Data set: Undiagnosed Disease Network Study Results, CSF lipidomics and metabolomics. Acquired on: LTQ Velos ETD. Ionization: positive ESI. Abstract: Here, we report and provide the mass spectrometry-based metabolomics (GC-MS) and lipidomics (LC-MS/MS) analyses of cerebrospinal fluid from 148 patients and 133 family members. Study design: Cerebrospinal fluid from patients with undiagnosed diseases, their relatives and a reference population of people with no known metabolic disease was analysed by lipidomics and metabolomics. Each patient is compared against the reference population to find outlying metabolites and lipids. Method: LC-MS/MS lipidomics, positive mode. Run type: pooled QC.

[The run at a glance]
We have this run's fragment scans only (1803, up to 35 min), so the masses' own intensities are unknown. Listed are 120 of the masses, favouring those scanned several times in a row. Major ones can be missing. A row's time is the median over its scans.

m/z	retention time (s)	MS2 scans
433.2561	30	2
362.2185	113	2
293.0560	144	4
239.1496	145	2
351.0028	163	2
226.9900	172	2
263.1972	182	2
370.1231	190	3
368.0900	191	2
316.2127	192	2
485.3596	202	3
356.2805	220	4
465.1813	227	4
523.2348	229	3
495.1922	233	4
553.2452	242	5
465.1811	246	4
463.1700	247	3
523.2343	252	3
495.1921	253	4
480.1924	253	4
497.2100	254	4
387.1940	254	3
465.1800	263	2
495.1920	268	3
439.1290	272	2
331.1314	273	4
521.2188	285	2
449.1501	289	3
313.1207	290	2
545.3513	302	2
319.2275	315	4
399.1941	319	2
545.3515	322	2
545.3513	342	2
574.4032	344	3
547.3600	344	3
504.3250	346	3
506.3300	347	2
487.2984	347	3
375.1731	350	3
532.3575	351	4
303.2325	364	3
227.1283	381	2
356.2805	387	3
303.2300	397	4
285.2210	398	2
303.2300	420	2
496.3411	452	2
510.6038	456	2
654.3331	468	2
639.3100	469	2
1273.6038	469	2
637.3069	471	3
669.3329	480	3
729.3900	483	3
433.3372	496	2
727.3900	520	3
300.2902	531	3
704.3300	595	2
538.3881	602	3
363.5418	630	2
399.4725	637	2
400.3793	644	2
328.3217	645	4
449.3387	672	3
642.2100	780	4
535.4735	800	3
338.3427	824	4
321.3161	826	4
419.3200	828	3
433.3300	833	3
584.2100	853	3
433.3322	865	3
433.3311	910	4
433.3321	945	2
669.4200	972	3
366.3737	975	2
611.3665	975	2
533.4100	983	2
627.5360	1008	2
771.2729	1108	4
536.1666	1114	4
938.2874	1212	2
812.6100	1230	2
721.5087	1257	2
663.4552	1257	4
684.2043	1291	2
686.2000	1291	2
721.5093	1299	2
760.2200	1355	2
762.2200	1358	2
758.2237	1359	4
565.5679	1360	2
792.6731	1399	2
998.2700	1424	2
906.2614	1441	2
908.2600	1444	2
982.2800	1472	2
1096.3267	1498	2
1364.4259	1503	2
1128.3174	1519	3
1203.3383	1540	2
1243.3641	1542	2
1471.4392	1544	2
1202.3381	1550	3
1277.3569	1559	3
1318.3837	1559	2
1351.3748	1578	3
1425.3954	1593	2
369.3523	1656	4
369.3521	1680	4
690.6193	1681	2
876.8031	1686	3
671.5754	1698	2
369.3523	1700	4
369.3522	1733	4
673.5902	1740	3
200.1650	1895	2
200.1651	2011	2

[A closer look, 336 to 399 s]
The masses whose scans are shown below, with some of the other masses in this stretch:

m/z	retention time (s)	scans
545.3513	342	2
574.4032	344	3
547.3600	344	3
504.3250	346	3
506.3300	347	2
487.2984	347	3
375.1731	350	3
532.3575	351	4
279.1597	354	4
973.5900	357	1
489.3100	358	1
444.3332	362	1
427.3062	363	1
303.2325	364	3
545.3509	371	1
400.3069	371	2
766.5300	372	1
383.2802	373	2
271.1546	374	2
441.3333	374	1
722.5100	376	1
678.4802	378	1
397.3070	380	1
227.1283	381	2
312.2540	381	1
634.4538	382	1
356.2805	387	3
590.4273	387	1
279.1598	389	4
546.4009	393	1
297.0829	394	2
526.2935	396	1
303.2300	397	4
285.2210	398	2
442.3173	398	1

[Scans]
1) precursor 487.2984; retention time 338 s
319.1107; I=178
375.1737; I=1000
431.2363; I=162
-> [M+H]+ of C29H43O4P; best candidate, uncertain: CC(C)(C)c1cc2c(c(C(C)(C)C)c1)OP(=O)(O)Oc1c(cc(C(C)(C)C)cc1C(C)(C)C)C2.
Candidates for C29H43O4P [M+H]+, with the chance of each:
- CC(C)(C)c1cc2c(c(C(C)(C)C)c1)OP(=O)(O)Oc1c(cc(C(C)(C)C)cc1C(C)(C)C)C2: 0.54
- CC(C)(C)c1ccc2c(C(C)(C)C)c1Cc1c(C(C)(C)C)ccc(c1C(C)(C)C)OP(=O)(O)O2: 0.04
- COP1(=O)Oc2c(cc(C(C)(C)C)cc2C(C)(C)C)-c2cc(C(C)(C)C)cc(C(C)(C)C)c2O1: 0.04
- CC(C)(C)c1cc2c(c(C(C)(C)C)c1)Cc1c(cc(C(C)(C)C)cc1C(C)(C)C)OP(=O)(O)O2: 0.04
- not listed: 0.34
Peaks:
- 431.2363 = C25H36O4P+ loss of C4H8
- 375.1737 = C21H28O4P+
- 319.1107 = C17H20O4P+

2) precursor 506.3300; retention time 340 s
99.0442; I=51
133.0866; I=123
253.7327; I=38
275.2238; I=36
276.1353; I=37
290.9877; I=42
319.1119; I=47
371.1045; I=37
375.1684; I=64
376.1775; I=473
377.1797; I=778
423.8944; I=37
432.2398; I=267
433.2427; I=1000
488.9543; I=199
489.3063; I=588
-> Losses from the precursor: NH3 to 489.3063. Ranked ion formulas (unconfirmed): C25H48NO9+, score 0.31.

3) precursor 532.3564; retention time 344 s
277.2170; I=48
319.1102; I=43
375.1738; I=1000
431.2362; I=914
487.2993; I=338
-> Losses from the precursor: C2H7N to 487.2993. Ranked ion formulas (unconfirmed): C30H50N3O3S+, score 0.10.

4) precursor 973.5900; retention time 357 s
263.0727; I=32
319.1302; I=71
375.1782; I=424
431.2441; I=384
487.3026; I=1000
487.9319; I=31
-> Best ion formula, uncertain: C58H87O8P2+. A better scan would help confirm this.
Peaks:
- 375.1782 = C28H23O+

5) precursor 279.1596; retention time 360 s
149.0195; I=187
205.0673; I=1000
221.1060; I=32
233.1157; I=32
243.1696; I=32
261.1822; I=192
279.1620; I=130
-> Best ion formula, uncertain: C16H23O4+. Some main peaks are unassigned, so the spectrum may be mixed.

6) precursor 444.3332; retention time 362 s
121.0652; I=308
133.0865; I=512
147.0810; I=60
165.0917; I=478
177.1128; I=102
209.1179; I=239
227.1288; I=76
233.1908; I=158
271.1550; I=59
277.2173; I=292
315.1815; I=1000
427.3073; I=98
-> Likely CC(C)(C)CC(C)(C)c1ccc(OCCOCCOCCOCCOCCO)cc1 (C24H42O6, [M+NH4]+). Class: Benzene and substituted derivatives.
Candidates for C24H42O6 [M+NH4]+, with the chance of each:
- CC(C)(C)CC(C)(C)c1ccc(OCCOCCOCCOCCOCCO)cc1: 0.71
- CCCCCC(C)(C)c1ccc(OCCOCCOCCOCCOCCO)cc1: 0.04
- not listed: 0.25
Peaks:
- 427.3073 = C24H43O6+ loss of NH3
- 315.1815 = C16H27O6+ from *c1ccc(OCCOCCOCCOCCOCCO)cc1
- 271.1550 = C14H23O5+
- 233.1908 = C16H25O+ from *CCOc1ccc(C(C)(C)CC(C)(C)C)cc1
- 227.1288 = C12H19O4+
- 209.1179 = C12H17O3+
- 165.0917 = C10H13O2+
- 147.0810 = C10H11O+
- 121.0652 = C8H9O+

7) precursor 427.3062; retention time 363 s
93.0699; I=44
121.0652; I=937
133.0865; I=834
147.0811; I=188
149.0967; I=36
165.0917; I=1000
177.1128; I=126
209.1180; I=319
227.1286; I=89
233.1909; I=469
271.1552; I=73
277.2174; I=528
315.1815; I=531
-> Elutes with scan 6, and the two masses fit one molecule, C24H42O6, as [M+NH4]+ there and [M+H]+ here. [M+H]+ of C24H42O6; best candidate, uncertain: CC(C)(C)CC(C)(C)c1ccc(OCCOCCOCCOCCOCCO)cc1.
Candidates for C24H42O6 [M+H]+, with the chance of each:
- CC(C)(C)CC(C)(C)c1ccc(OCCOCCOCCOCCOCCO)cc1: 0.69
- CCCCCC(C)(C)c1ccc(OCCOCCOCCOCCOCCO)cc1: 0.04
- not listed: 0.27
Peaks:
- 315.1815 = C16H27O6+
- 277.2174 = C18H29O2+
- 271.1552 = C14H23O5+
- 233.1909 = C16H25O+
- 227.1286 = C12H19O4+
- 209.1180 = C12H17O3+
- 165.0917 = C10H13O2+
- 147.0811 = C10H11O+
- 121.0652 = C8H9O+
- 93.0699 = C7H9+

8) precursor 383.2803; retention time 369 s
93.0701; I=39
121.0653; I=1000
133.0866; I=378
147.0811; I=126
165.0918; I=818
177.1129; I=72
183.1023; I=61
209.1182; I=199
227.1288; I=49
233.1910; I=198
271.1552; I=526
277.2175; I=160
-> Likely Triton X-45(n=4), CC(C)(C)CC(C)(C)c1ccc(OCCOCCOCCOCCO)cc1 (C22H38O5, [M+H]+).
Candidates for C22H38O5 [M+H]+, with the chance of each:
- Triton X-45(n=4), CC(C)(C)CC(C)(C)c1ccc(OCCOCCOCCOCCO)cc1: 0.75
- not listed: 0.25
Peaks:
- 277.2175 = C18H29O2+ from *CCOCCOc1ccc(C(C)(C)CC(C)(C)C)cc1
- 271.1552 = C14H23O5+ from *c1ccc(OCCOCCOCCOCCO)cc1
- 233.1910 = C16H25O+ from *CCOc1ccc(C(C)(C)CC(C)(C)C)cc1
- 227.1288 = C12H19O4+
- 209.1182 = C12H17O3+
- 183.1023 = C10H15O3+
- 165.0918 = C10H13O2+
- 147.0811 = C10H11O+
- 121.0653 = C8H9O+

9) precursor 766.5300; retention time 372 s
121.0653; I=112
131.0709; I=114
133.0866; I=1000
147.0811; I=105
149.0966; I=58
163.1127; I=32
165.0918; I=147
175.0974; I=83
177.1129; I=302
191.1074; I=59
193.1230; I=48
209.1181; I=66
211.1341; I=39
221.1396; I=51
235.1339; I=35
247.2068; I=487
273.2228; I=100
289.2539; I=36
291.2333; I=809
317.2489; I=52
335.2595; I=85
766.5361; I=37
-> [M+NH4]+ of C39H72O13; a weak lead is CCCCCCCCCc1ccc(OCCOCCOCCOCCOCCOCCOCCOCCOCCOCCOCCOCCO)cc1 or something close to it.
Candidates for C39H72O13 [M+NH4]+, with the chance of each:
- CCCCCCCCCc1ccc(OCCOCCOCCOCCOCCOCCOCCOCCOCCOCCOCCOCCO)cc1: 0.36
- CCC(C)CCC(CC)c1ccc(OCCOCCOCCOCCOCCOCCOCCOCCOCCOCCOCCOCCO)cc1: 0.04
- CCCCCCC(C)(C)c1ccc(OCCOCCOCCOCCOCCOCCOCCOCCOCCOCCOCCOCCO)cc1: 0.03
- not listed: 0.57
Peaks:
- 766.5361 = C39H76NO13+ precursor
- 335.2595 = C21H35O3+
- 317.2489 = C21H33O2+
- 291.2333 = C19H31O2+
- 273.2228 = C19H29O+
- 247.2068 = C17H27O+
- 221.1396 = C10H21O5+
- 209.1181 = C12H17O3+
- 193.1230 = C12H17O2+
- 191.1074 = C12H15O2+
- 177.1129 = C8H17O4+
- 175.0974 = C8H15O4+
- 165.0918 = C10H13O2+
- 149.0966 = C10H13O+
- 147.0811 = C10H11O+
- 133.0866 = C6H13O3+
- 131.0709 = C6H11O3+
- 121.0653 = C8H9O+

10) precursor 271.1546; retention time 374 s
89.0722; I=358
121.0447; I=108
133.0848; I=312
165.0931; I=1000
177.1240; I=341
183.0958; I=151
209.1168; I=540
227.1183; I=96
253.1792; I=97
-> The ion is C14H23O5+. A better scan would help confirm this. Some main peaks are unassigned, so the spectrum may be mixed.

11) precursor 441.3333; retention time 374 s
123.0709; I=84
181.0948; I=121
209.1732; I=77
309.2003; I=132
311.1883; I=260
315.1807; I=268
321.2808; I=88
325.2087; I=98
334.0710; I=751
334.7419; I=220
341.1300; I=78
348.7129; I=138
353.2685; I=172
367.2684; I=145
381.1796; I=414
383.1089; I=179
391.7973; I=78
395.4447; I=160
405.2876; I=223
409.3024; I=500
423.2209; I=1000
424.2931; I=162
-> The ion is C24H45N2O5+. This ion alone may not settle the call. Some main peaks are unassigned, so the spectrum may be mixed.

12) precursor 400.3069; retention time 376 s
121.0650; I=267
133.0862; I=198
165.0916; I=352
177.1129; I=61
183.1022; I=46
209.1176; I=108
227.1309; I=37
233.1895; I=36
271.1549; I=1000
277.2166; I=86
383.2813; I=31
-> Comes out with scan 8, and together they fit one molecule, C22H38O5, as [M+H]+ there and [M+NH4]+ here. [M+NH4]+ of C22H38O5; best candidate, uncertain: Triton X-45(n=4), CC(C)(C)CC(C)(C)c1ccc(OCCOCCOCCOCCO)cc1.
Candidates for C22H38O5 [M+NH4]+, with the chance of each:
- Triton X-45(n=4), CC(C)(C)CC(C)(C)c1ccc(OCCOCCOCCOCCO)cc1: 0.62
- CCCCCC(C)(C)c1ccc(OCCOCCOCCOCCO)cc1: 0.04
- not listed: 0.34
Peaks:
- 271.1549 = C14H23O5+
- 209.1176 = C12H17O3+
- 183.1022 = C10H15O3+
- 165.0916 = C10H13O2+
- 121.0650 = C8H9O+

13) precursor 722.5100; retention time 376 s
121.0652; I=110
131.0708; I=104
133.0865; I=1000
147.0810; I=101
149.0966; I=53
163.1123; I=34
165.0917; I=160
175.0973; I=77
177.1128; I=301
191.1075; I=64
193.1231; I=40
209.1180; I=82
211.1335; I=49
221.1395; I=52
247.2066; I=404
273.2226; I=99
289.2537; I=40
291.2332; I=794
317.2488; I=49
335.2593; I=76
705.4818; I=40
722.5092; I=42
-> [M+NH4]+ of C37H68O12; a weak lead is CCCCCCCCCc1ccc(OCCOCCOCCOCCOCCOCCOCCOCCOCCOCCOCCO)cc1 or something close to it.
Candidates for C37H68O12 [M+NH4]+, with the chance of each:
- CCCCCCCCCc1ccc(OCCOCCOCCOCCOCCOCCOCCOCCOCCOCCOCCO)cc1: 0.39
- CCCCCCC(C)(C)c1ccc(OCCOCCOCCOCCOCCOCCOCCOCCOCCOCCOCCO)cc1: 0.05
- CCC(C)CCC(CC)c1ccc(OCCOCCOCCOCCOCCOCCOCCOCCOCCOCCOCCO)cc1: 0.05
- CCCCCC(C)(CC)c1ccc(OCCOCCOCCOCCOCCOCCOCCOCCOCCOCCOCCO)cc1: 0.04
- not listed: 0.47
Peaks:
- 722.5092 = C37H72NO12+ precursor
- 705.4818 = C37H69O12+ loss of NH3
- 335.2593 = C21H35O3+
- 317.2488 = C21H33O2+
- 291.2332 = C19H31O2+
- 289.2537 = C20H33O+
- 273.2226 = C19H29O+
- 247.2066 = C17H27O+
- 221.1395 = C10H21O5+
- 211.1335 = C12H19O3+
- 209.1180 = C12H17O3+
- 193.1231 = C12H17O2+
- 191.1075 = C12H15O2+
- 177.1128 = C8H17O4+
- 175.0973 = C8H15O4+
- 165.0917 = C10H13O2+
- 149.0966 = C10H13O+
- 147.0810 = C10H11O+
- 133.0865 = C6H13O3+
- 131.0708 = C6H11O3+
- 121.0652 = C8H9O+

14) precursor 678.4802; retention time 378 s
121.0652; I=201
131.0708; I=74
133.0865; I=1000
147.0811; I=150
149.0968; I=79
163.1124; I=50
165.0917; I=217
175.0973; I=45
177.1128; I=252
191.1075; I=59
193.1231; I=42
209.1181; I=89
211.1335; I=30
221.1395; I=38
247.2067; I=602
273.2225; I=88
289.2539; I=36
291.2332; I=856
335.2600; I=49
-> [M+NH4]+ of C35H64O11; a weak lead is CCCCCCCCCc1ccc(OCCOCCOCCOCCOCCOCCOCCOCCOCCOCCO)cc1 or something close to it. Class: Phenol ethers.
Candidates for C35H64O11 [M+NH4]+, with the chance of each:
- CCCCCCCCCc1ccc(OCCOCCOCCOCCOCCOCCOCCOCCOCCOCCO)cc1: 0.34
- CC(C)CC(C)CC(C)c1ccc(OCCOCCOCCOCCOCCOCCOCCOCCOCCOCCO)cc1: 0.06
- CCC(C)CCC(CC)c1ccc(OCCOCCOCCOCCOCCOCCOCCOCCOCCOCCO)cc1: 0.06
- CCCCCCC(C)(C)c1ccc(OCCOCCOCCOCCOCCOCCOCCOCCOCCOCCO)cc1: 0.04
- CC(C)CCCCCCc1ccc(OCCOCCOCCOCCOCCOCCOCCOCCOCCOCCO)cc1: 0.03
- not listed: 0.47
Peaks:
- 335.2600 = C21H35O3+
- 291.2332 = C19H31O2+
- 273.2225 = C19H29O+
- 247.2067 = C17H27O+
- 209.1181 = C12H17O3+
- 193.1231 = C12H17O2+
- 191.1075 = C12H15O2+
- 177.1128 = C8H17O4+
- 175.0973 = C8H15O4+
- 165.0917 = C10H13O2+
- 163.1124 = C11H15O+
- 149.0968 = C10H13O+
- 147.0811 = C10H11O+
- 133.0865 = C6H13O3+
- 131.0708 = C6H11O3+
- 121.0652 = C8H9O+

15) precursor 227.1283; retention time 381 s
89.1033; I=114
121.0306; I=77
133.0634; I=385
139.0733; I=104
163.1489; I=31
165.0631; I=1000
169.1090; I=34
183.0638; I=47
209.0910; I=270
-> The ion is C12H19O4+. A better scan would help confirm this. Some main peaks are unassigned, so the spectrum may be mixed.

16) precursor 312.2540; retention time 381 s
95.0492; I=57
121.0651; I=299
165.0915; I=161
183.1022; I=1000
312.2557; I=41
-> [M+NH4]+ of C18H30O3; best candidate, uncertain: NP-40, CC(C)(C)CC(C)(C)c1ccc(OCCOCCO)cc1.
Candidates for C18H30O3 [M+NH4]+, with the chance of each:
- NP-40, CC(C)(C)CC(C)(C)c1ccc(OCCOCCO)cc1: 0.55
- not listed: 0.45
Peaks:
- 312.2557 = C18H34NO3+ precursor
- 183.1022 = C10H15O3+
- 165.0915 = C10H13O2+
- 121.0651 = C8H9O+
- 95.0492 = C6H7O+

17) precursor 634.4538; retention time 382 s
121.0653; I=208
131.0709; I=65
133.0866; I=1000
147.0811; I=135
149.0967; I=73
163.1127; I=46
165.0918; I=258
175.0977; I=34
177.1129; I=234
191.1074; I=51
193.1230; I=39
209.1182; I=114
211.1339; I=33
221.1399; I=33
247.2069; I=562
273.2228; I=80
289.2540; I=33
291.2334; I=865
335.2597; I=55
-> [M+NH4]+ of C33H60O10; best candidate, uncertain: Nonoxynol-9, CCCCCCCCCc1ccc(OCCOCCOCCOCCOCCOCCOCCOCCOCCO)cc1.
Candidates for C33H60O10 [M+NH4]+, with the chance of each:
- Nonoxynol-9, CCCCCCCCCc1ccc(OCCOCCOCCOCCOCCOCCOCCOCCOCCO)cc1: 0.52
- CCC(C)CCC(CC)c1ccc(OCCOCCOCCOCCOCCOCCOCCOCCOCCO)cc1: 0.07
- CCC(C)CC(C)(CC)c1ccc(OCCOCCOCCOCCOCCOCCOCCOCCOCCO)cc1: 0.06
- CCCCCCC(C)(C)c1ccc(OCCOCCOCCOCCOCCOCCOCCOCCOCCO)cc1: 0.05
- not listed: 0.30
Peaks:
- 335.2597 = C21H35O3+
- 291.2334 = C19H31O2+
- 273.2228 = C19H29O+
- 247.2069 = C17H27O+
- 209.1182 = C12H17O3+
- 191.1074 = C12H15O2+
- 177.1129 = C8H17O4+
- 165.0918 = C10H13O2+
- 163.1127 = C11H15O+
- 149.0967 = C10H13O+
- 147.0811 = C10H11O+
- 133.0866 = C6H13O3+
- 131.0709 = C6H11O3+
- 121.0653 = C8H9O+

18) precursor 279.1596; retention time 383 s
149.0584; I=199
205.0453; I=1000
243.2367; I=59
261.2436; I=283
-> The ion is C16H23O4+. A better scan would help confirm this. Some main peaks are unassigned, so the spectrum may be mixed.

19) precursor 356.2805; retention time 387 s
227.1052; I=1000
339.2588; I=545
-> The ion is C20H38NO4+. A better scan would help confirm this. Some main peaks are unassigned, so the spectrum may be mixed.

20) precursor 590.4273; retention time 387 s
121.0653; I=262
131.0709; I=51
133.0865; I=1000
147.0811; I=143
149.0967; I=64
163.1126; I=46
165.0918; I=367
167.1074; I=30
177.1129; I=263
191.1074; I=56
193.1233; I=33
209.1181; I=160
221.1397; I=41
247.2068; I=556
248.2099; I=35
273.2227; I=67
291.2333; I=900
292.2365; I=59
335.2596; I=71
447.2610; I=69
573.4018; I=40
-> [M+NH4]+ of C31H56O9; a weak lead is CCCCCCCCCc1ccc(OCCOCCOCCOCCOCCOCCOCCOCCO)cc1 or something close to it.
Candidates for C31H56O9 [M+NH4]+, with the chance of each:
- CCCCCCCCCc1ccc(OCCOCCOCCOCCOCCOCCOCCOCCO)cc1: 0.32
- CCCCCCC(C)(C)c1ccc(OCCOCCOCCOCCOCCOCCOCCOCCO)cc1: 0.06
- CCC(C)CCC(CC)c1ccc(OCCOCCOCCOCCOCCOCCOCCOCCO)cc1: 0.04
- CCCCC(CCCC)c1ccc(OCCOCCOCCOCCOCCOCCOCCOCCO)cc1: 0.04
- CCCCCC(C)(CC)c1ccc(OCCOCCOCCOCCOCCOCCOCCOCCO)cc1: 0.03
- not listed: 0.51
Peaks:
- 573.4018 = C31H57O9+ loss of NH3
- 447.2610 = C22H39O9+
- 291.2333 = C19H31O2+
- 273.2227 = C19H29O+
- 247.2068 = C17H27O+
- 209.1181 = C12H17O3+
- 191.1074 = C12H15O2+
- 165.0918 = C10H13O2+
- 163.1126 = C11H15O+
- 149.0967 = C10H13O+
- 147.0811 = C10H11O+
- 131.0709 = C6H11O3+
- 121.0653 = C8H9O+

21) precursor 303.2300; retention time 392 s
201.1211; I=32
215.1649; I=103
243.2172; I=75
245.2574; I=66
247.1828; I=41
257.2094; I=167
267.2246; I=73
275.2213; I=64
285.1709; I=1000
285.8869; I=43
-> Best ion formula, uncertain: C20H31O2+. A better scan would help confirm this. Some main peaks are unassigned, so the spectrum may be mixed.

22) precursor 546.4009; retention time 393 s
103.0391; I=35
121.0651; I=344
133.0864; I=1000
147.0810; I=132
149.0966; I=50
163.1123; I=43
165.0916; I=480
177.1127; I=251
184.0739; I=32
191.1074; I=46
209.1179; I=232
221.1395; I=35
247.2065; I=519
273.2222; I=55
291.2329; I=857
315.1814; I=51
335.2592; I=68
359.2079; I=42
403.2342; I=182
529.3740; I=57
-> [M+NH4]+ of C29H52O8; a weak lead is CCCCCCCCCc1ccc(OCCOCCOCCOCCOCCOCCOCCO)cc1 or something close to it.
Candidates for C29H52O8 [M+NH4]+, with the chance of each:
- CCCCCCCCCc1ccc(OCCOCCOCCOCCOCCOCCOCCO)cc1: 0.21
- CCCCCCC(C)(C)c1ccc(OCCOCCOCCOCCOCCOCCOCCO)cc1: 0.17
- not listed: 0.62
Peaks:
- 529.3740 = C29H53O8+ loss of NH3
- 403.2342 = C20H35O8+
- 359.2079 = C18H31O7+
- 315.1814 = C16H27O6+
- 291.2329 = C19H31O2+
- 273.2222 = C19H29O+
- 247.2065 = C17H27O+
- 209.1179 = C12H17O3+
- 191.1074 = C12H15O2+
- 165.0916 = C10H13O2+
- 163.1123 = C11H15O+
- 149.0966 = C10H13O+
- 147.0810 = C10H11O+
- 121.0651 = C8H9O+

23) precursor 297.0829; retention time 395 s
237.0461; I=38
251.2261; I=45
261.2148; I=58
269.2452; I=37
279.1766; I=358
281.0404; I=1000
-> Likely siloxane background ion. A better scan would help confirm this.

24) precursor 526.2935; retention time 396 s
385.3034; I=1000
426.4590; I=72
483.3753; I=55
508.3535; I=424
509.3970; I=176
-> The ion is C27H45NO7P+. A better scan would help confirm this.

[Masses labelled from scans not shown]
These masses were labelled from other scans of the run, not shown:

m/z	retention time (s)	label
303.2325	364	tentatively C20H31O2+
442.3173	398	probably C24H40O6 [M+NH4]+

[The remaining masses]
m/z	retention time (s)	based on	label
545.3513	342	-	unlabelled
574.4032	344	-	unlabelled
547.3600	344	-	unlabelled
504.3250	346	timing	probably [M+NH4]+ of the molecule that gives 487.2984 (C29H43O4P), usually a lab contaminant
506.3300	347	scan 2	unlabelled
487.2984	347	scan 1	tentatively CC(C)(C)c1cc2c(c(C(C)(C)C)c1)OP(=O)(O)Oc1c(cc(C(C)(C)C)cc1C(C)(C)C)C2, C29H43O4P [M+H]+, usually a lab contaminant
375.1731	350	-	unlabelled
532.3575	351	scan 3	unlabelled
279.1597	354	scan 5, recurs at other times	tentatively C16H23O4+ (the spectrum may be mixed) (perhaps background, or a peak's tail)
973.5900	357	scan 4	tentatively C58H87O8P2+
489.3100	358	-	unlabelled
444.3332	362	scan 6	likely CC(C)(C)CC(C)(C)c1ccc(OCCOCCOCCOCCOCCO)cc1, C24H42O6 [M+NH4]+, usually a lab contaminant
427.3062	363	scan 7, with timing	probably [M+H]+ of the molecule that gives 444.3332 (likely CC(C)(C)CC(C)(C)c1ccc(OCCOCCOCCOCCOCCO)cc1), usually a lab contaminant
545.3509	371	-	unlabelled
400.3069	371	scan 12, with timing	probably [M+NH4]+ of the molecule that gives 383.2802 (likely Triton X-45(n=4)), usually a lab contaminant
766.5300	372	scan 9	tentatively CCCCCCCCCc1ccc(OCCOCCOCCOCCOCCOCCOCCOCCOCCOCCOCCOCCO)cc1 or an isomer, C39H72O13 [M+NH4]+, usually a lab contaminant
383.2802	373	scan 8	likely Triton X-45(n=4), C22H38O5 [M+H]+, usually a lab contaminant
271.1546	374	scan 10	probably C14H23O5+ (the spectrum may be mixed)
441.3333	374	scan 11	probably C24H45N2O5+ (the spectrum may be mixed)
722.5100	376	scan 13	tentatively CCCCCCCCCc1ccc(OCCOCCOCCOCCOCCOCCOCCOCCOCCOCCOCCO)cc1 or an isomer, C37H68O12 [M+NH4]+, usually a lab contaminant
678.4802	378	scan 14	tentatively CCCCCCCCCc1ccc(OCCOCCOCCOCCOCCOCCOCCOCCOCCOCCO)cc1 or an isomer, C35H64O11 [M+NH4]+, usually a lab contaminant
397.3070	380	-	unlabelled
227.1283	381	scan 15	probably C12H19O4+ (the spectrum may be mixed)
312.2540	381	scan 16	tentatively NP-40, C18H30O3 [M+NH4]+, usually a lab contaminant
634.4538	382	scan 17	tentatively Nonoxynol-9, C33H60O10 [M+NH4]+, usually a lab contaminant
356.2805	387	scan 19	probably C20H38NO4+ (the spectrum may be mixed)
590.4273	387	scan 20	tentatively CCCCCCCCCc1ccc(OCCOCCOCCOCCOCCOCCOCCOCCO)cc1 or an isomer, C31H56O9 [M+NH4]+, usually a lab contaminant
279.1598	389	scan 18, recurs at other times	probably C16H23O4+ (the spectrum may be mixed) (perhaps background, or a peak's tail)
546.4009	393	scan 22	tentatively CCCCCCCCCc1ccc(OCCOCCOCCOCCOCCOCCOCCO)cc1 or an isomer, C29H52O8 [M+NH4]+, usually a lab contaminant
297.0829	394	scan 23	probably a siloxane background ion
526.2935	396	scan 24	probably C27H45NO7P+
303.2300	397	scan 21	tentatively C20H31O2+ (the spectrum may be mixed)
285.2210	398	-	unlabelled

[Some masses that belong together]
- At 347 s, 2 masses probably come from one molecule, tentatively CC(C)(C)c1cc2c(c(C(C)(C)C)c1)OP(=O)(O)Oc1c(cc(C(C)(C)C)cc1C(C)(C)C)C2 (C29H43O4P), usually a lab contaminant: 487.2984 [M+H]+ and 504.3250 [M+NH4]+.
- At 362 s, 2 masses probably come from one molecule, likely CC(C)(C)CC(C)(C)c1ccc(OCCOCCOCCOCCOCCO)cc1 (C24H42O6), usually a lab contaminant: 444.3332 [M+NH4]+ and 427.3062 [M+H]+.
- At 373 s, 2 masses probably come from one molecule, likely Triton X-45(n=4) (C22H38O5), usually a lab contaminant: 383.2802 [M+H]+ and 400.3069 [M+NH4]+.